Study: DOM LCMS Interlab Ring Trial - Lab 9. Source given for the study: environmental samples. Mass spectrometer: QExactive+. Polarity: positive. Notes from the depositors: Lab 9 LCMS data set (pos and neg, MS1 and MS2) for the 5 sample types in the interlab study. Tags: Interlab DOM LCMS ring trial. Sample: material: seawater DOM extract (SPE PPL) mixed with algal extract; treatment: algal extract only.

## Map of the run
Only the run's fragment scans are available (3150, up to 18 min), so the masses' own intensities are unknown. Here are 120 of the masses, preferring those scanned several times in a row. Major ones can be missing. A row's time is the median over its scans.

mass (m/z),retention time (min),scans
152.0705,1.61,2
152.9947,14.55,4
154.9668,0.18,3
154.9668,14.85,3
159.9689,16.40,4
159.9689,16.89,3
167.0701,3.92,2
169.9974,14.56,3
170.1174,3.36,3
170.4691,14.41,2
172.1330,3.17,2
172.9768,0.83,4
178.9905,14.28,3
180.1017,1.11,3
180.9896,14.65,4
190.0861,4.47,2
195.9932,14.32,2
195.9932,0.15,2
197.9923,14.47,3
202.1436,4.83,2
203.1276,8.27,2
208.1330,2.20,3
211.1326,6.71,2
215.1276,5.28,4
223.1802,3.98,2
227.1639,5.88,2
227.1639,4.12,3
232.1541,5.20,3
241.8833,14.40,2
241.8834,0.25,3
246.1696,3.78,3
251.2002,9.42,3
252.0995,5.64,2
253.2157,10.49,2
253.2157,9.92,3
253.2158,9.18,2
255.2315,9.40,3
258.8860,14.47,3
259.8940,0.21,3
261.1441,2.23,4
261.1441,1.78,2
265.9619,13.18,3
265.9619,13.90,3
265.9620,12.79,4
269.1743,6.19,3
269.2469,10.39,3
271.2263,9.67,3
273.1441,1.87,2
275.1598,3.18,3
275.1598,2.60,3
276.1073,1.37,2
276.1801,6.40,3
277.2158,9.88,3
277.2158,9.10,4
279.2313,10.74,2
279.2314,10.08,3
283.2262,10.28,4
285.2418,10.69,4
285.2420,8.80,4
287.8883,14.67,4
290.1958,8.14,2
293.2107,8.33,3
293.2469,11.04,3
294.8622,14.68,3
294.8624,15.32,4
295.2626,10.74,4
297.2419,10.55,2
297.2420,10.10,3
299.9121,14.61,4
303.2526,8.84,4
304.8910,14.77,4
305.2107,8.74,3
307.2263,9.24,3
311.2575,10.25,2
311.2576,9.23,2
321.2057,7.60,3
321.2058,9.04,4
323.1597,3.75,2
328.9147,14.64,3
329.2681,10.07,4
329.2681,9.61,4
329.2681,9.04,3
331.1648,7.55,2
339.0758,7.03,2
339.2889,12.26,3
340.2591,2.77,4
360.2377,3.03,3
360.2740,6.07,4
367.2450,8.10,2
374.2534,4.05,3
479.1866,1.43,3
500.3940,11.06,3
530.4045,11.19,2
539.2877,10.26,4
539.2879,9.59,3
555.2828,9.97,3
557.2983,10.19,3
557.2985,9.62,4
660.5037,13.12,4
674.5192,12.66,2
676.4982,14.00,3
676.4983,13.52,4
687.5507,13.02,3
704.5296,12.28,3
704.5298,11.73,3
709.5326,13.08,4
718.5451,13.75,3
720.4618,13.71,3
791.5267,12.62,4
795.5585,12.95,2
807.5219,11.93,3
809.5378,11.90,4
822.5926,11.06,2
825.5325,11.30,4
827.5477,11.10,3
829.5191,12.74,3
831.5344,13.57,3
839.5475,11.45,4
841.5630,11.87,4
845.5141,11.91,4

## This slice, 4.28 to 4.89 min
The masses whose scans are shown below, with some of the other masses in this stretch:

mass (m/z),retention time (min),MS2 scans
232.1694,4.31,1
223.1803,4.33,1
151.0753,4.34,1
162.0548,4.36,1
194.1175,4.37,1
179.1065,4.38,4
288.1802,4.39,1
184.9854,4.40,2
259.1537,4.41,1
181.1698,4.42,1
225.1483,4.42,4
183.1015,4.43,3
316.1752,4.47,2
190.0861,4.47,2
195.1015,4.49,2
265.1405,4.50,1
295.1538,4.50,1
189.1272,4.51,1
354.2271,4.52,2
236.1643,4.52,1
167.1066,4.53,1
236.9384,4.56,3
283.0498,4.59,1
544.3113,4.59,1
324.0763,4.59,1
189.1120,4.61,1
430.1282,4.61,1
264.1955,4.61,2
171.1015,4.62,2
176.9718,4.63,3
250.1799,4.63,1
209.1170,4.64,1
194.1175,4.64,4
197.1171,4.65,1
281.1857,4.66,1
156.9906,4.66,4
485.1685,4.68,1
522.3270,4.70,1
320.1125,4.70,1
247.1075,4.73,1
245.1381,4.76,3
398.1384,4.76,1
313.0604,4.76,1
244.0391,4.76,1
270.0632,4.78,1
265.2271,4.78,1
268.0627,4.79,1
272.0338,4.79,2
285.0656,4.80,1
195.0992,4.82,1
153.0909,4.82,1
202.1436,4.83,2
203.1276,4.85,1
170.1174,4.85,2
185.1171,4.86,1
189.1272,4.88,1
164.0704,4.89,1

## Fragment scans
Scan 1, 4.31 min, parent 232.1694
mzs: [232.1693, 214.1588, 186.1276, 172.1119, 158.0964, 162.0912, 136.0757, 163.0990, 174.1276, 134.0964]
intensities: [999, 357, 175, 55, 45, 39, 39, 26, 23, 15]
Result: Ion C15H22NO+, likely [M+H]+ of C15H21NO; structure open.
Fragment ions:
- m/z 232.1693 precursor
- m/z 214.1588 C15H20N+ (H2O lost)
- m/z 186.1276 C13H16N+ (C2H6O lost)
- m/z 174.1276 C12H16N+ (C3H6O lost)
- m/z 172.1119 C12H14N+ (C3H8O lost)
- m/z 162.0912 C10H12NO+ (C5H10 lost)
- m/z 158.0964 C11H12N+ (C4H10O lost)
- m/z 136.0757 C8H10NO+ (C7H12 lost)
- m/z 134.0964 C9H12N+ (C6H10O lost)

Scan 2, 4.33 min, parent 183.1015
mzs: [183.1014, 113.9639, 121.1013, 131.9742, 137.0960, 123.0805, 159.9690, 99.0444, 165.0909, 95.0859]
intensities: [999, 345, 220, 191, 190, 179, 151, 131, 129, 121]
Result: Ion C10H15O3+, likely [M+H]+ of C10H14O3; structure open.
Fragment ions:
- m/z 183.1014 precursor
- m/z 165.0909 C10H13O2+ (H2O lost)
- m/z 137.0960 C9H13O+ (CH2O2 lost)
- m/z 123.0805 C8H11O+ (C2H4O2 lost)
- m/z 121.1013 C9H13+ (CH2O3 lost)
- m/z 99.0444 C5H7O2+ (C5H8O lost)
- m/z 95.0859 C7H11+ (C3H4O3 lost)

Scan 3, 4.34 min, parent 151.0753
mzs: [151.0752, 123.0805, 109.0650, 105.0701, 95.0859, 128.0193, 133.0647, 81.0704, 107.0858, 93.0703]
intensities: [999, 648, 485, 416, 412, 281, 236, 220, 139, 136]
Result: Ion formula C9H11O2+; adduct and structure open.
Fragment ions:
- m/z 151.0752 precursor
- m/z 133.0647 C9H9O+ (H2O lost)
- m/z 123.0805 C8H11O+ (CO lost)
- m/z 109.0650 C7H9O+ (C2H2O lost)
- m/z 107.0858 C8H11+ (CO2 lost)
- m/z 105.0701 C8H9+ (CH2O2 lost)
- m/z 95.0859 C7H11+ (C2O2 lost)
- m/z 93.0703 C7H9+ (C2H2O2 lost)
- m/z 81.0704 C6H9+ (C3H2O2 lost)

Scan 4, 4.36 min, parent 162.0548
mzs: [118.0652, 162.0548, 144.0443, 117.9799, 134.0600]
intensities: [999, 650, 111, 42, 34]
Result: [M+H]+ of Indole-3-carboxylic acid (C9H7NO2); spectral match. c12ccccc1[nH]cc2C(=O)O.
Fragment ions:
- m/z 162.0548 precursor
- m/z 144.0443 C9H6NO+ (H2O lost)
- m/z 134.0600 C8H8NO+ (CO lost)
- m/z 118.0652 C8H8N+ (CO2 lost)

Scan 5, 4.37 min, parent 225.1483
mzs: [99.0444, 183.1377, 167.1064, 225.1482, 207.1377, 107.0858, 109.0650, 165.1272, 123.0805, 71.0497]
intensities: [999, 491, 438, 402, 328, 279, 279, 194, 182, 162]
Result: Ion formula C13H21O3+; adduct and structure open.
Fragment ions:
- m/z 225.1482 precursor
- m/z 207.1377 C13H19O2+ (H2O lost)
- m/z 183.1377 C11H19O2+ (C2H2O lost)
- m/z 167.1064 C10H15O2+ (C3H6O lost)
- m/z 165.1272 C11H17O+ (C2H4O2 lost)
- m/z 123.0805 C8H11O+
- m/z 109.0650 C7H9O+
- m/z 107.0858 C8H11+
- m/z 99.0444 C5H7O2+
- m/z 71.0497 C4H7O+

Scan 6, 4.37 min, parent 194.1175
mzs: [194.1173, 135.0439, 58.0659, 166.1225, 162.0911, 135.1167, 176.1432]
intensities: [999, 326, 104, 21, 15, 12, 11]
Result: [M]+ of C11H16NO2; a weak lead is (4-carboxyphenyl)methyl-trimethylazanium, C[N+](C)(C)Cc1ccc(C(=O)O)cc1 or something close to it.
Fragment ions:
- m/z 194.1173 precursor
- m/z 166.1225 C10H16NO+ (CO lost)
- m/z 162.0911 C10H12NO+ (CH4O lost)
- m/z 135.0439 C8H7O2+ (C3H9N lost)
- m/z 58.0659 C3H8N+
Possible structures for C11H16NO2 [M]+ (probability):
- (4-carboxyphenyl)methyl-trimethylazanium, C[N+](C)(C)Cc1ccc(C(=O)O)cc1, p=34%
- (3-carboxyphenyl)methyl-trimethylazanium, C[N+](C)(C)Cc1cccc(C(=O)O)c1, p=6%
- something else, p=60%

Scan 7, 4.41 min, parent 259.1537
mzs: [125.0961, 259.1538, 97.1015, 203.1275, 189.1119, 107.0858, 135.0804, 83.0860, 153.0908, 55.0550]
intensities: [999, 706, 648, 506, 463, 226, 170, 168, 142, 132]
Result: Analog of Diethyl 2-methyl-3-oxosuccinate (CCOC(=O)C(=O)C(C)C(=O)OCC); mass difference +56.0626, +C4H8. Formula C13H22O5, [M+H]+. The formula is firmer than the structure.
Fragment ions:
- m/z 259.1538 precursor
- m/z 203.1275 C10H19O4+ (C3H4O lost)
- m/z 153.0908 C9H13O2+
- m/z 135.0804 C9H11O+
- m/z 125.0961 C8H13O+
- m/z 107.0858 C8H11+
- m/z 97.1015 C7H13+
- m/z 83.0860 C6H11+
- m/z 55.0550 C4H7+

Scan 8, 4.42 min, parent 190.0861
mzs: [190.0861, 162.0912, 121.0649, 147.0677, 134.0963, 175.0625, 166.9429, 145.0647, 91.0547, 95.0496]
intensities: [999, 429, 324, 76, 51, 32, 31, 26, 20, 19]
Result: Ion formula C11H12NO2+; adduct and structure open.
Fragment ions:
- m/z 190.0861 precursor
- m/z 162.0912 C10H12NO+ (CO lost)
- m/z 147.0677 C9H9NO+•
- m/z 145.0647 C10H9O+ (CH3NO lost)
- m/z 134.0963 C9H12N+ (C2O2 lost)
- m/z 121.0649 C8H9O+ (C3H3NO lost)
- m/z 95.0496 C6H7O+ (C5H5NO lost)
- m/z 91.0547 C7H7+ (C4H5NO2 lost)

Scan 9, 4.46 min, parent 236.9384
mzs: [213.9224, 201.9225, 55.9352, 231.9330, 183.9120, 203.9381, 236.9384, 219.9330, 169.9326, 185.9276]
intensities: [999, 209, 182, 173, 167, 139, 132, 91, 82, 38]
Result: Reads as inorganic or metal-containing ion.

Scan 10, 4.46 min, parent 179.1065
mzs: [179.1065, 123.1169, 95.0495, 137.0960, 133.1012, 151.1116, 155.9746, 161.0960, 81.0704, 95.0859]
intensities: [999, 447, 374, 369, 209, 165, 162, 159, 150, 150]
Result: Ion formula C11H15O2+; adduct and structure open.
Fragment ions:
- m/z 179.1065 precursor
- m/z 161.0960 C11H13O+ (H2O lost)
- m/z 151.1116 C10H15O+ (CO lost)
- m/z 137.0960 C9H13O+ (C2H2O lost)
- m/z 133.1012 C10H13+ (CH2O2 lost)
- m/z 123.1169 C9H15+ (C2O2 lost)
- m/z 95.0859 C7H11+ (C4H4O2 lost)
- m/z 95.0495 C6H7O+ (C5H8O lost)
- m/z 81.0704 C6H9+ (C5H6O2 lost)

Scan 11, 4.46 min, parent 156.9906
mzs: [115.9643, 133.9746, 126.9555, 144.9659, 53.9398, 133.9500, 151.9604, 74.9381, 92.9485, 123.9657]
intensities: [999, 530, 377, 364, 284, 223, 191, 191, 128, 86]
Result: Reads as inorganic or metal-containing ion.

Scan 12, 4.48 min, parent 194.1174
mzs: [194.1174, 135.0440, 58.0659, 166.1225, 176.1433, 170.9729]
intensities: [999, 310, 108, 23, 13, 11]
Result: [M]+ of C11H16NO2; a weak lead is (4-carboxyphenyl)methyl-trimethylazanium, C[N+](C)(C)Cc1ccc(C(=O)O)cc1 or something close to it.
Fragment ions:
- m/z 194.1174 precursor
- m/z 166.1225 C10H16NO+ (CO lost)
- m/z 135.0440 C8H7O2+ (C3H9N lost)
- m/z 58.0659 C3H8N+
Possible structures for C11H16NO2 [M]+ (probability):
- (4-carboxyphenyl)methyl-trimethylazanium, C[N+](C)(C)Cc1ccc(C(=O)O)cc1, p=35%
- (3-carboxyphenyl)methyl-trimethylazanium, C[N+](C)(C)Cc1cccc(C(=O)O)c1, p=6%
- something else, p=59%

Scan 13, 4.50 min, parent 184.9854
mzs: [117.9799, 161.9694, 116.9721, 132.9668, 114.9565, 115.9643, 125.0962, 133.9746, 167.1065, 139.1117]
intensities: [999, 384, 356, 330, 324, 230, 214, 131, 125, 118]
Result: Reads as inorganic or metal-containing ion.

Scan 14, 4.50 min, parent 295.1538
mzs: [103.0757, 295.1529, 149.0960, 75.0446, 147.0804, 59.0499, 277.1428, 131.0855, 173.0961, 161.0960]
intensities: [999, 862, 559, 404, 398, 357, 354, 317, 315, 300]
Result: Ion C16H23O5+, likely [M+H]+ of C16H22O5; structure open.
Fragment ions:
- m/z 295.1529 precursor
- m/z 173.0961 C12H13O+
- m/z 161.0960 C11H13O+
- m/z 149.0960 C10H13O+
- m/z 147.0804 C10H11O+
- m/z 131.0855 C10H11+
- m/z 103.0757 C5H11O2+
- m/z 75.0446 C3H7O2+
- m/z 59.0499 C3H7O+

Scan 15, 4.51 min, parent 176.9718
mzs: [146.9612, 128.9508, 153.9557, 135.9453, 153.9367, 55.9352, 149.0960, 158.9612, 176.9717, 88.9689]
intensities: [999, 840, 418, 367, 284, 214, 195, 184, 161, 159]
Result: Reads as inorganic or metal-containing ion.

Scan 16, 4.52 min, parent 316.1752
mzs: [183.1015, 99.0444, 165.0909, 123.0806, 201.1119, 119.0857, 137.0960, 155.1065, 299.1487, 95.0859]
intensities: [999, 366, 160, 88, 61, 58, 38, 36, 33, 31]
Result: Ion formula C15H26NO6+; adduct and structure open.
Fragment ions:
- m/z 201.1119 C10H17O4+
- m/z 183.1015 C10H15O3+
- m/z 165.0909 C10H13O2+
- m/z 123.0806 C8H11O+
- m/z 119.0857 C9H11+
- m/z 99.0444 C5H7O2+

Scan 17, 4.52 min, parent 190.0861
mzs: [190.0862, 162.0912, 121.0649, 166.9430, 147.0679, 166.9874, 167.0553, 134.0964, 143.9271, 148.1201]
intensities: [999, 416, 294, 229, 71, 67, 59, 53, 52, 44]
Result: Ion C11H12NO2+, likely [M+H]+ of C11H11NO2; structure open.
Fragment ions:
- m/z 190.0862 precursor
- m/z 162.0912 C10H12NO+ (CO lost)
- m/z 147.0679 C9H9NO+•
- m/z 134.0964 C9H12N+ (C2O2 lost)
- m/z 121.0649 C8H9O+ (C3H3NO lost)

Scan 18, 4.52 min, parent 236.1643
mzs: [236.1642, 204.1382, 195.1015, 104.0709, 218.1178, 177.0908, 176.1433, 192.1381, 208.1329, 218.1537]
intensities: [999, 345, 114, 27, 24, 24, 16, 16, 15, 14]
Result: Ion C14H22NO2+, likely [M+H]+ of C14H21NO2; structure open.
Fragment ions:
- m/z 236.1642 precursor
- m/z 218.1537 C14H20NO+ (H2O lost)
- m/z 208.1329 C12H18NO2+ (C2H4 lost)
- m/z 204.1382 C13H18NO+ (CH4O lost)
- m/z 192.1381 C12H18NO+ (C2H4O lost)
- m/z 177.0908 C11H13O2+ (C3H9N lost)
- m/z 176.1433 C12H18N+ (C2H4O2 lost)
- m/z 104.0709 C4H10NO2+

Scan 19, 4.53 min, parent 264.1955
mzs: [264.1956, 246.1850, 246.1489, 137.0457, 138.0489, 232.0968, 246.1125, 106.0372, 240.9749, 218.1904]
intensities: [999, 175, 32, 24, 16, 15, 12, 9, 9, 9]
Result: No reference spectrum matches. Tentative formulas, best first: C16H26NO2+ 0.92. If right, neutral C16H25NO2, [M+H]+. Under C16H26NO2+: fragment formulas: 246.1850 C16H24NO+, 218.1904 C15H24N+. Losses from the precursor: H2O to 246.1850.

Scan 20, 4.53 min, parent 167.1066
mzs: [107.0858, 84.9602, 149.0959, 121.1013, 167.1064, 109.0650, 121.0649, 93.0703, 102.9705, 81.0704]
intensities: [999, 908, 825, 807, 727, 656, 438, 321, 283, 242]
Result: Ion formula C10H15O2+; adduct and structure open.
Fragment ions:
- m/z 167.1064 precursor
- m/z 149.0959 C10H13O+ (H2O lost)
- m/z 121.1013 C9H13+ (CH2O2 lost)
- m/z 121.0649 C8H9O+ (C2H6O lost)
- m/z 109.0650 C7H9O+ (C3H6O lost)
- m/z 107.0858 C8H11+ (C2H4O2 lost)
- m/z 93.0703 C7H9+ (C3H6O2 lost)
- m/z 81.0704 C6H9+ (C4H6O2 lost)

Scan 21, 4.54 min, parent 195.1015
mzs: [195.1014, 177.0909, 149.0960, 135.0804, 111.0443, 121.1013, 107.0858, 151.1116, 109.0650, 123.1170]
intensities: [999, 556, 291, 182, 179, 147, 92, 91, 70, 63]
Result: Ion formula C11H15O3+; adduct and structure open.
Fragment ions:
- m/z 195.1014 precursor
- m/z 177.0909 C11H13O2+ (H2O lost)
- m/z 151.1116 C10H15O+ (CO2 lost)
- m/z 149.0960 C10H13O+ (CH2O2 lost)
- m/z 135.0804 C9H11O+ (C2H4O2 lost)
- m/z 123.1170 C9H15+ (C2O3 lost)
- m/z 121.1013 C9H13+ (C2H2O3 lost)
- m/z 111.0443 C6H7O2+ (C5H8O lost)
- m/z 109.0650 C7H9O+ (C4H6O2 lost)
- m/z 107.0858 C8H11+ (C3H4O3 lost)

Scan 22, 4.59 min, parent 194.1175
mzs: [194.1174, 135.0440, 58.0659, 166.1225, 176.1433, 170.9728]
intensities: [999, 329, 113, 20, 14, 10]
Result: [M]+ of C11H16NO2; a weak lead is (4-carboxyphenyl)methyl-trimethylazanium, C[N+](C)(C)Cc1ccc(C(=O)O)cc1 or something close to it.
Fragment ions:
- m/z 194.1174 precursor
- m/z 166.1225 C10H16NO+ (CO lost)
- m/z 135.0440 C8H7O2+ (C3H9N lost)
- m/z 58.0659 C3H8N+
Possible structures for C11H16NO2 [M]+ (probability):
- (4-carboxyphenyl)methyl-trimethylazanium, C[N+](C)(C)Cc1ccc(C(=O)O)cc1, p=35%
- (3-carboxyphenyl)methyl-trimethylazanium, C[N+](C)(C)Cc1cccc(C(=O)O)c1, p=6%
- something else, p=59%

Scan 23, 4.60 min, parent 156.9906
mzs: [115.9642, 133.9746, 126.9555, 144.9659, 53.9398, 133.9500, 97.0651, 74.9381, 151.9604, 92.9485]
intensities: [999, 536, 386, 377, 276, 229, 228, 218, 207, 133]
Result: Reads as inorganic or metal-containing ion.

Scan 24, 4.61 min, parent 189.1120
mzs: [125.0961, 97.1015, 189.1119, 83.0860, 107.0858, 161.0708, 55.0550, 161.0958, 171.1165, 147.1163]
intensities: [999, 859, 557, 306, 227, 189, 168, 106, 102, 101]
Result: Ion formula C9H17O4+; adduct and structure open.
Fragment ions:
- m/z 189.1119 precursor
- m/z 125.0961 C8H13O+ (CH2O2 + H2O lost)
- m/z 107.0858 C8H11+
- m/z 97.1015 C7H13+ (C2H4O4 lost)
- m/z 83.0860 C6H11+
- m/z 55.0550 C4H7+

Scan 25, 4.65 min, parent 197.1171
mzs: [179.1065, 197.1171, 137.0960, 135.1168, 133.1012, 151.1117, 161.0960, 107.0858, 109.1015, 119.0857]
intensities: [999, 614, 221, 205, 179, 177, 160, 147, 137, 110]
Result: [M+H]+, C11H16O3, CC1(C)CC(O)CC2(C)OC(=O)C=C12, Loliolide [level 2].
Fragment ions:
- m/z 197.1171 precursor
- m/z 179.1065 C11H15O2+ (H2O lost)
- m/z 161.0960 C11H13O+ (2 H2O lost)
- m/z 151.1117 C10H15O+ (CH2O2 lost)
- m/z 137.0960 C9H13O+ (C2H4O2 lost)
- m/z 135.1168 C10H15+ (CH2O3 lost)
- m/z 133.1012 C10H13+ (CH2O2 + H2O lost)
- m/z 119.0857 C9H11+ (C2H6O3 lost)
- m/z 109.1015 C8H13+ (C3H4O3 lost)
- m/z 107.0858 C8H11+ (C3H6O3 lost)

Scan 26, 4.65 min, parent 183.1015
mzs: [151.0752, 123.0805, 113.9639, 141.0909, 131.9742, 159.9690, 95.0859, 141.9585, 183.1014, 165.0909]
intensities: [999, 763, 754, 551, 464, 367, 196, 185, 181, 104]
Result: Ion formula C10H15O3+; adduct and structure open.
Fragment ions:
- m/z 183.1014 precursor
- m/z 165.0909 C10H13O2+ (H2O lost)
- m/z 151.0752 C9H11O2+ (CH4O lost)
- m/z 141.0909 C8H13O2+ (C2H2O lost)
- m/z 123.0805 C8H11O+ (C2H4O2 lost)
- m/z 95.0859 C7H11+ (C3H4O3 lost)

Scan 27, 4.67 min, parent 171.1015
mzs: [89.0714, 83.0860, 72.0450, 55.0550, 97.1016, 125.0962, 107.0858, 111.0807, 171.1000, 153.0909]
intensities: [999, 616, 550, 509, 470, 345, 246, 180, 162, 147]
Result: Ion C9H15O3+, likely [M+H]+ of C9H14O3; structure open.
Fragment ions:
- m/z 171.1000 precursor
- m/z 153.0909 C9H13O2+ (H2O lost)
- m/z 125.0962 C8H13O+ (CH2O2 lost)
- m/z 111.0807 C7H11O+ (C2H4O2 lost)
- m/z 107.0858 C8H11+ (CH2O2 + H2O lost)
- m/z 97.1016 C7H13+ (C2H2O3 lost)
- m/z 83.0860 C6H11+ (C3H4O3 lost)
- m/z 55.0550 C4H7+

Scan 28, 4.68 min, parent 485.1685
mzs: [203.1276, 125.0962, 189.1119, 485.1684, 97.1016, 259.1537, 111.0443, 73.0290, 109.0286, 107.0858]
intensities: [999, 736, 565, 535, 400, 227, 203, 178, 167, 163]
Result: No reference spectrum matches. Tentative formulas, best first: C19H33O12S+ 0.10. Low-mass fragments fit 125.0962 C8H13O+, 111.0443 C6H7O2+, 109.0286 C6H5O2+, 107.0858 C8H11+, 97.1016 C7H13+, 73.0290 C3H5O2+.

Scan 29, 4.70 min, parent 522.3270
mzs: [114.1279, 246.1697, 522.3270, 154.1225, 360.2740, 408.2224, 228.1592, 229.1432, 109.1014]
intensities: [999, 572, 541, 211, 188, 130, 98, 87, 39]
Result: Tentative composition C25H48NO10+.
Fragment ions:
- m/z 522.3270 precursor
- m/z 408.2224 C18H34NO9+
- m/z 360.2740 C19H38NO5+
- m/z 246.1697 C12H24NO4+
- m/z 229.1432 C12H21O4+
- m/z 228.1592 C12H22NO3+
- m/z 154.1225 C9H16NO+
- m/z 114.1279 C7H16N+

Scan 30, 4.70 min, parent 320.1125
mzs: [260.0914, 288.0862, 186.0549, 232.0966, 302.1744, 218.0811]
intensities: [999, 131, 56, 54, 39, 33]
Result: Ion C16H18NO6+, likely [M+H]+ of C16H17NO6; structure open.
Fragment ions:
- m/z 288.0862 C15H14NO5+ (CH4O lost)
- m/z 260.0914 C14H14NO4+ (C2H4O2 lost)
- m/z 232.0966 C13H14NO3+ (C3H4O3 lost)
- m/z 186.0549 C11H8NO2+

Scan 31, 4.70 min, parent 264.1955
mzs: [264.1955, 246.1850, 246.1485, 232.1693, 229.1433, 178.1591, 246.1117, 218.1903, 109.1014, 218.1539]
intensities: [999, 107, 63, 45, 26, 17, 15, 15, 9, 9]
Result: Ion C16H26NO2+, likely [M+H]+ of C16H25NO2; structure open.
Fragment ions:
- m/z 264.1955 precursor
- m/z 246.1850 C16H24NO+ (H2O lost)
- m/z 232.1693 C15H22NO+ (CH4O lost)
- m/z 218.1903 C15H24N+ (CH2O2 lost)
- m/z 218.1539 C14H20NO+ (C2H6O lost)
- m/z 178.1591 C12H20N+ (C4H6O2 lost)
- m/z 109.1014 C8H13+
Possible structures for C16H25NO2 [M+H]+ (probability):
- CC1CC2CC3OC24C(O)CCN2CCCC3C24C1, p=4%
- CC1CCC2(O)N3CCCC4C(=O)CC1C42CCC3, p=4%
- Fawcettimine, CC1CC2CC(=O)C3CCCN4CCCC23C4(O)C1, p=4%
- Lycodoline, CC1CC2CC(=O)C3CCCN4CCCC2(O)C34C1, p=3%
- something else, p=85%

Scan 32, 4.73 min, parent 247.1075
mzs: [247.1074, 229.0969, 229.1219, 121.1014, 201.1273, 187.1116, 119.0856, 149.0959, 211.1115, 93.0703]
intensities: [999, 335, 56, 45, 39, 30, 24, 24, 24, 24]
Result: Ion C13H15N2O3+, likely [M+H]+ of C13H14N2O3; structure open.
Fragment ions:
- m/z 247.1074 precursor
- m/z 229.0969 C13H13N2O2+ (H2O lost)
- m/z 149.0959 C10H13O+ (C3H2N2O2 lost)
- m/z 121.1014 C9H13+
- m/z 119.0856 C9H11+
- m/z 93.0703 C7H9+

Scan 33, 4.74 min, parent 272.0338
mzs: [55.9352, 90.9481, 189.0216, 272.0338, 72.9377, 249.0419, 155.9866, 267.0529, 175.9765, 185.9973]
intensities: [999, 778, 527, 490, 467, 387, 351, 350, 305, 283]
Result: Reads as inorganic or metal-containing ion.

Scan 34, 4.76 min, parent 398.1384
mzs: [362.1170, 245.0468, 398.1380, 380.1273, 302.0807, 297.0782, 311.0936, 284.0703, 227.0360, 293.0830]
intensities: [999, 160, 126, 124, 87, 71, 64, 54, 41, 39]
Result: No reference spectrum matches. Tentative formulas, best first: C17H24N3O6S+ 0.10.

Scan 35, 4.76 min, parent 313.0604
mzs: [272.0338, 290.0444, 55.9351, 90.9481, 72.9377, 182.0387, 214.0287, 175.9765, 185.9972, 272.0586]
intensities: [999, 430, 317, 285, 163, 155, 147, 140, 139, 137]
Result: Reads as iron adduct ion (FeC12H19NO5+).

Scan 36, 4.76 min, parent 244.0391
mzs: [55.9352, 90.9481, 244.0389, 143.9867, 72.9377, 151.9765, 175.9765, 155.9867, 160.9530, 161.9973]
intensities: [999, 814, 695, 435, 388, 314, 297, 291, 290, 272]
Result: Reads as inorganic or metal-containing ion.

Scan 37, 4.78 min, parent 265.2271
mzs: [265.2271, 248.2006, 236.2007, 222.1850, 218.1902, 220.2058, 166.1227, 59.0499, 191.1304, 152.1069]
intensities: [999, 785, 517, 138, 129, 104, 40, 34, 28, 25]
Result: Ion formula C16H29N2O+; adduct and structure open.
Fragment ions:
- m/z 265.2271 precursor
- m/z 248.2006 C16H26NO+ (NH3 lost)
- m/z 236.2007 C15H26NO+ (CH3N lost)
- m/z 222.1850 C14H24NO+ (C2H5N lost)
- m/z 220.2058 C15H26N+ (CH3NO lost)
- m/z 218.1902 C15H24N+ (CH5NO lost)
- m/z 166.1227 C10H16NO+ (C6H13N lost)
- m/z 59.0499 C3H7O+

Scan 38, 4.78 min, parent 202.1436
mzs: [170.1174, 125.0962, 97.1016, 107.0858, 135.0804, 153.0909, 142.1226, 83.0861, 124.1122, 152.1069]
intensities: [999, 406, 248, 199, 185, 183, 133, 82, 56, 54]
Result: Ion C10H20NO3+, likely [M+H]+ of C10H19NO3; structure open. Likely class: Fatty Acyls.
Fragment ions:
- m/z 170.1174 C9H16NO2+ (CH4O lost)
- m/z 153.0909 C9H13O2+
- m/z 152.1069 C9H14NO+
- m/z 142.1226 C8H16NO+ (C2H4O2 lost)
- m/z 135.0804 C9H11O+
- m/z 125.0962 C8H13O+ (C2H7NO2 lost)
- m/z 124.1122 C8H14N+ (C2H6O3 lost)
- m/z 107.0858 C8H11+
- m/z 97.1016 C7H13+
- m/z 83.0861 C6H11+
Possible structures for C10H19NO3 [M+H]+ (probability):
- methyl 9-amino-9-oxononanoate, COC(=O)CCCCCCCC(N)=O, p=42%
- 10-amino-10-oxodecanoic acid, NC(=O)CCCCCCCCC(=O)O, p=3%
- 8-amino-3,6-dimethyl-8-oxooctanoic acid, CC(CCC(C)CC(=O)O)CC(N)=O, p=3%
- something else, p=52%

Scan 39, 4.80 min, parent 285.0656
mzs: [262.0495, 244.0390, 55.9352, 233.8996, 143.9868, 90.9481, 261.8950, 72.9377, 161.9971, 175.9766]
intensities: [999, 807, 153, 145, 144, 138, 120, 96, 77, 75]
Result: Reads as iron adduct ion (FeC11H19NO4+).

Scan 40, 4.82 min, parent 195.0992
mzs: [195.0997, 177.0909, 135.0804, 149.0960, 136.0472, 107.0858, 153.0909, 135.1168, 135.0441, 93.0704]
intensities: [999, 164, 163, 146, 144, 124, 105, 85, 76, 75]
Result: Tentative composition C9H16NaO3+. This spectrum alone may not be enough to confirm it.
Fragment ions:
- m/z 195.0997 precursor
- m/z 153.0909 C9H13O2+
- m/z 135.0804 C9H11O+
- m/z 107.0858 C8H11+
- m/z 93.0704 C7H9+

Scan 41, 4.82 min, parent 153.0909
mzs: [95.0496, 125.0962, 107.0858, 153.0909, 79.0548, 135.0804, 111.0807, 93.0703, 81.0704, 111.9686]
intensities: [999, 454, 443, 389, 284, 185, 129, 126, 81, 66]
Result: Ion formula C9H13O2+; adduct and structure open. May be an in-source fragment.
Fragment ions:
- m/z 153.0909 precursor
- m/z 135.0804 C9H11O+ (H2O lost)
- m/z 125.0962 C8H13O+ (CO lost)
- m/z 111.0807 C7H11O+ (C2H2O lost)
- m/z 107.0858 C8H11+ (CH2O2 lost)
- m/z 95.0496 C6H7O+ (C3H6O lost)
- m/z 93.0703 C7H9+ (C2H4O2 lost)
- m/z 81.0704 C6H9+ (C3H4O2 lost)
- m/z 79.0548 C6H7+ (C3H6O2 lost)

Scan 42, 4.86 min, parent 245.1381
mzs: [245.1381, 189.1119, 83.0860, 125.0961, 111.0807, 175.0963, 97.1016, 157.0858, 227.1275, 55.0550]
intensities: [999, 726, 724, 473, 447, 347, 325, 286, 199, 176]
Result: Ion formula C12H21O5+; adduct and structure open.
Fragment ions:
- m/z 245.1381 precursor
- m/z 227.1275 C12H19O4+ (H2O lost)
- m/z 189.1119 C9H17O4+ (C3H4O lost)
- m/z 175.0963 C8H15O4+ (C4H6O lost)
- m/z 157.0858 C8H13O3+ (C4H8O2 lost)
- m/z 125.0961 C8H13O+
- m/z 111.0807 C7H11O+
- m/z 97.1016 C7H13+
- m/z 83.0860 C6H11+
- m/z 55.0550 C4H7+

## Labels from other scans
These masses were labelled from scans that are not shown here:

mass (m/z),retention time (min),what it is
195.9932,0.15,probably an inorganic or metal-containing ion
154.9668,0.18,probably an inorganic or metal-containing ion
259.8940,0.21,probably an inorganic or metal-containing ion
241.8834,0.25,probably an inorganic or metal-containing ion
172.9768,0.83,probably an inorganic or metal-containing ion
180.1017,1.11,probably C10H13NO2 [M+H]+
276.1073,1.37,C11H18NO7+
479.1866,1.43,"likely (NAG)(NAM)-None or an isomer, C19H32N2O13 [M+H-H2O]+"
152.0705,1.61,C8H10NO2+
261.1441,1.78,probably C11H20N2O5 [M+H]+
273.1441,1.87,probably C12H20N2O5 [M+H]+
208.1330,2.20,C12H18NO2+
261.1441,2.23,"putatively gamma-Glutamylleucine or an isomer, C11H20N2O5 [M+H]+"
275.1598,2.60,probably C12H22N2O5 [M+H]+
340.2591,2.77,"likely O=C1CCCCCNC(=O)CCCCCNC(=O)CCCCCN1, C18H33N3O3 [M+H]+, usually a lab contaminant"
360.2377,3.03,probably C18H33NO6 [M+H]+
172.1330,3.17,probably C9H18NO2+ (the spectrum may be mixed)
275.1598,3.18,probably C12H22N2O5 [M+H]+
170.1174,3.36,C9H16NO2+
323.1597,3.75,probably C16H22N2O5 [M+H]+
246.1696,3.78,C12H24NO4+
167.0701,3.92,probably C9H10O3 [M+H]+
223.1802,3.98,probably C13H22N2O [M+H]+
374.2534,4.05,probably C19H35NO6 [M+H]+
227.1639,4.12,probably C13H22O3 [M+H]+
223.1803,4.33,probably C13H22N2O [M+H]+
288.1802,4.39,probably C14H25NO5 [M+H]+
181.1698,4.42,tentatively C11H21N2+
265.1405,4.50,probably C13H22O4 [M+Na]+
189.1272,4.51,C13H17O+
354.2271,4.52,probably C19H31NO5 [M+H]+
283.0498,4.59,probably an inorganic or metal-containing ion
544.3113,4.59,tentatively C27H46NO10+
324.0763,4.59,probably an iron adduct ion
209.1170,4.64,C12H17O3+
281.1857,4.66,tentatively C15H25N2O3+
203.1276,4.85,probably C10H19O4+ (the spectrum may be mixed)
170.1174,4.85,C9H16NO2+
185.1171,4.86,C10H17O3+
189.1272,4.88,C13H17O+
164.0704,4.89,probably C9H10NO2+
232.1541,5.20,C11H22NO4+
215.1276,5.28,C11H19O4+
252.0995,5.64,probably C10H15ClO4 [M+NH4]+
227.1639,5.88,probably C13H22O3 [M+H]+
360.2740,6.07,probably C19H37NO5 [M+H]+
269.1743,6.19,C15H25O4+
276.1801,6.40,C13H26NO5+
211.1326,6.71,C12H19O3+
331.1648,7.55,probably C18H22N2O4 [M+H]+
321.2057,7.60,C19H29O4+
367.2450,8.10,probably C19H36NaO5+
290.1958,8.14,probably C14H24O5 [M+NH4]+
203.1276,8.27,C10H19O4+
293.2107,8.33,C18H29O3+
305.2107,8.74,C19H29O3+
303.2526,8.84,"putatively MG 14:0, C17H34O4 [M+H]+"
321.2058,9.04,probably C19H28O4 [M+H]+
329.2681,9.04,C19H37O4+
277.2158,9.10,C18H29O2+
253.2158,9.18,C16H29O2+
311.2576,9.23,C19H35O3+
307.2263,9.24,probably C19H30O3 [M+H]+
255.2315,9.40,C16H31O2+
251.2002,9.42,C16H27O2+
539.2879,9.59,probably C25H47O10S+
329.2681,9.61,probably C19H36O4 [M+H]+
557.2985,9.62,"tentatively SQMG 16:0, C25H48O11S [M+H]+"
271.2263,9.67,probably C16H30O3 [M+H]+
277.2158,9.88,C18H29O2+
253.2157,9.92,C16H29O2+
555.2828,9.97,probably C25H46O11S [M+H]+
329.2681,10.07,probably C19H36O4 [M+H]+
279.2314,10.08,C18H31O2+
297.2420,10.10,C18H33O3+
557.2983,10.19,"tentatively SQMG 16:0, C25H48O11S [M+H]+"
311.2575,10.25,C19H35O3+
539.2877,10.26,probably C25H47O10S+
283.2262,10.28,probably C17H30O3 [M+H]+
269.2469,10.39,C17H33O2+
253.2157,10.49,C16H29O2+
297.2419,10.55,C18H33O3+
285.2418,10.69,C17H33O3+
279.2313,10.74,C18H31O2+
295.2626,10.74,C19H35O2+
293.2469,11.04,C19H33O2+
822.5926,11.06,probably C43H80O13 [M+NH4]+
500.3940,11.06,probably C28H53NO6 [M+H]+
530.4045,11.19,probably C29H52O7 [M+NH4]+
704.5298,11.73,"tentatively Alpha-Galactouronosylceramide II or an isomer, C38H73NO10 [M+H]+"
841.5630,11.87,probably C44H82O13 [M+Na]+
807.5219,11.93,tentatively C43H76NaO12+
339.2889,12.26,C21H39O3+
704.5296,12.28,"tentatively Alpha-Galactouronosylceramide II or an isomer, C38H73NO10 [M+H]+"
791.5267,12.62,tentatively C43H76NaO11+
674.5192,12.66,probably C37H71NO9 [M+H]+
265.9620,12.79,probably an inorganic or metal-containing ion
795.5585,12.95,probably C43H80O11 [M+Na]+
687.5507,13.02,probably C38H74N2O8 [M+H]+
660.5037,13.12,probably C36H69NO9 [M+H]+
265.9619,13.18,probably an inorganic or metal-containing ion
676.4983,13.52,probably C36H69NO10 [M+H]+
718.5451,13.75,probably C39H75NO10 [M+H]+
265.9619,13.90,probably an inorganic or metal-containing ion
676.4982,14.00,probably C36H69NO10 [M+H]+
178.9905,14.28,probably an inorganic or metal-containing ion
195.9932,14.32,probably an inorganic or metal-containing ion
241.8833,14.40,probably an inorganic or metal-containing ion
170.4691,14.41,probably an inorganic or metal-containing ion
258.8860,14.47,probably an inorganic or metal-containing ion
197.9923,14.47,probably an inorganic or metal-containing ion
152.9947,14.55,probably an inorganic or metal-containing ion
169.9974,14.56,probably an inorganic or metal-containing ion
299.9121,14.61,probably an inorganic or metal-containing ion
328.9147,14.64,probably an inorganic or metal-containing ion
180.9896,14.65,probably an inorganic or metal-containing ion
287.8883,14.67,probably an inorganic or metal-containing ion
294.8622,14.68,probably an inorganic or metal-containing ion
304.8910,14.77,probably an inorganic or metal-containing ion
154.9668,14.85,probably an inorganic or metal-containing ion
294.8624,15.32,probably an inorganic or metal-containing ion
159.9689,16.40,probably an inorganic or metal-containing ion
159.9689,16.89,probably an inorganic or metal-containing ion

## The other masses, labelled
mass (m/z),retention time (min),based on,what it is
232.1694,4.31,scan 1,probably C15H21NO [M+H]+
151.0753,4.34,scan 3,C9H11O2+
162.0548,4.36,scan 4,"putatively Indole-3-carboxylic acid, C9H7NO2 [M+H]+"
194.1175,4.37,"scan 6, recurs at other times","tentatively (4-carboxyphenyl)methyl-trimethylazanium or an isomer, C11H16NO2 [M]+, usually a lab contaminant (perhaps background, or a peak's tail)"
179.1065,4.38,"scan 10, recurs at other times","C11H15O2+ (perhaps background, or a peak's tail)"
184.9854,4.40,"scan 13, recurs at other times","probably an inorganic or metal-containing ion (perhaps background, or a peak's tail)"
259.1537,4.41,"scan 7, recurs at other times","probably C13H22O5 [M+H]+ (perhaps background, or a peak's tail)"
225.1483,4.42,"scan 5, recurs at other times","C13H21O3+ (perhaps background, or a peak's tail)"
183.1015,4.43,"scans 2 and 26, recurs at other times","probably C10H14O3 [M+H]+ (perhaps background, or a peak's tail)"
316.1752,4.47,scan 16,C15H26NO6+
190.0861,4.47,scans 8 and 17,probably C11H11NO2 [M+H]+
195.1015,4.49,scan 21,C11H15O3+
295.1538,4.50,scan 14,probably C16H22O5 [M+H]+
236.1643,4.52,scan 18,probably C14H21NO2 [M+H]+
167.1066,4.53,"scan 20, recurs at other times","C10H15O2+ (perhaps background, or a peak's tail)"
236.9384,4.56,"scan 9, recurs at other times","probably an inorganic or metal-containing ion (perhaps background, or a peak's tail)"
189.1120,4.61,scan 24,C9H17O4+
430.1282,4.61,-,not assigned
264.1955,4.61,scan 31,probably C16H25NO2 [M+H]+
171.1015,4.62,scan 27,probably C9H14O3 [M+H]+
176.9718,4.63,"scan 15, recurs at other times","probably an inorganic or metal-containing ion (perhaps background, or a peak's tail)"
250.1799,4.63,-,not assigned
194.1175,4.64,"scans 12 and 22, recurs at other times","tentatively (4-carboxyphenyl)methyl-trimethylazanium or an isomer, C11H16NO2 [M]+, usually a lab contaminant (perhaps background, or a peak's tail)"
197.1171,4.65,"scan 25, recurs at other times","putatively Loliolide, C11H16O3 [M+H]+ (perhaps background, or a peak's tail)"
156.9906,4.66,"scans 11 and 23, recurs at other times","probably an inorganic or metal-containing ion (perhaps background, or a peak's tail)"
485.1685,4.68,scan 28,not assigned
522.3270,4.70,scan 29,tentatively C25H48NO10+
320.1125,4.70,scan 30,probably C16H17NO6 [M+H]+
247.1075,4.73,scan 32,probably C13H14N2O3 [M+H]+
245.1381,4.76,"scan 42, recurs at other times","C12H21O5+ (perhaps background, or a peak's tail)"
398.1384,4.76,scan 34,not assigned
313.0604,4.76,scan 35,probably an iron adduct ion
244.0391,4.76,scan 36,probably an inorganic or metal-containing ion
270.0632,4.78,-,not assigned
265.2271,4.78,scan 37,C16H29N2O+
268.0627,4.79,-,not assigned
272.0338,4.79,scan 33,probably an inorganic or metal-containing ion
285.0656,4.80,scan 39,probably an iron adduct ion
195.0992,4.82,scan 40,tentatively C9H16NaO3+
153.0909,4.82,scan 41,C9H13O2+
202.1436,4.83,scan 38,probably C10H19NO3 [M+H]+
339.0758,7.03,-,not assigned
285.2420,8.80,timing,probably [M+H-H2O]+ of the molecule that gives 303.2526 (putatively MG 14:0)
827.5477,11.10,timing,probably [M+Na]+ of the molecule that gives 822.5926 (C43H80O13)
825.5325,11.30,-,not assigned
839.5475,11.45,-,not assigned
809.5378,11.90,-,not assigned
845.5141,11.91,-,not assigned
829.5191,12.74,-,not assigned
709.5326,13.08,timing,probably [M+Na]+ of the molecule that gives 687.5507 (C38H74N2O8)
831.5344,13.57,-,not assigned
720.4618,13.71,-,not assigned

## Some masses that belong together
- At 8.84 min, 2 masses probably come from one molecule, putatively MG 14:0 (C17H34O4): 303.2526 [M+H]+ and 285.2420 [M+H-H2O]+.
- At 11.06 min, 2 masses probably come from one molecule, C43H80O13: 822.5926 [M+NH4]+ and 827.5477 [M+Na]+.
- At 13.02 min, 2 masses probably come from one molecule, C38H74N2O8: 687.5507 [M+H]+ and 709.5326 [M+Na]+.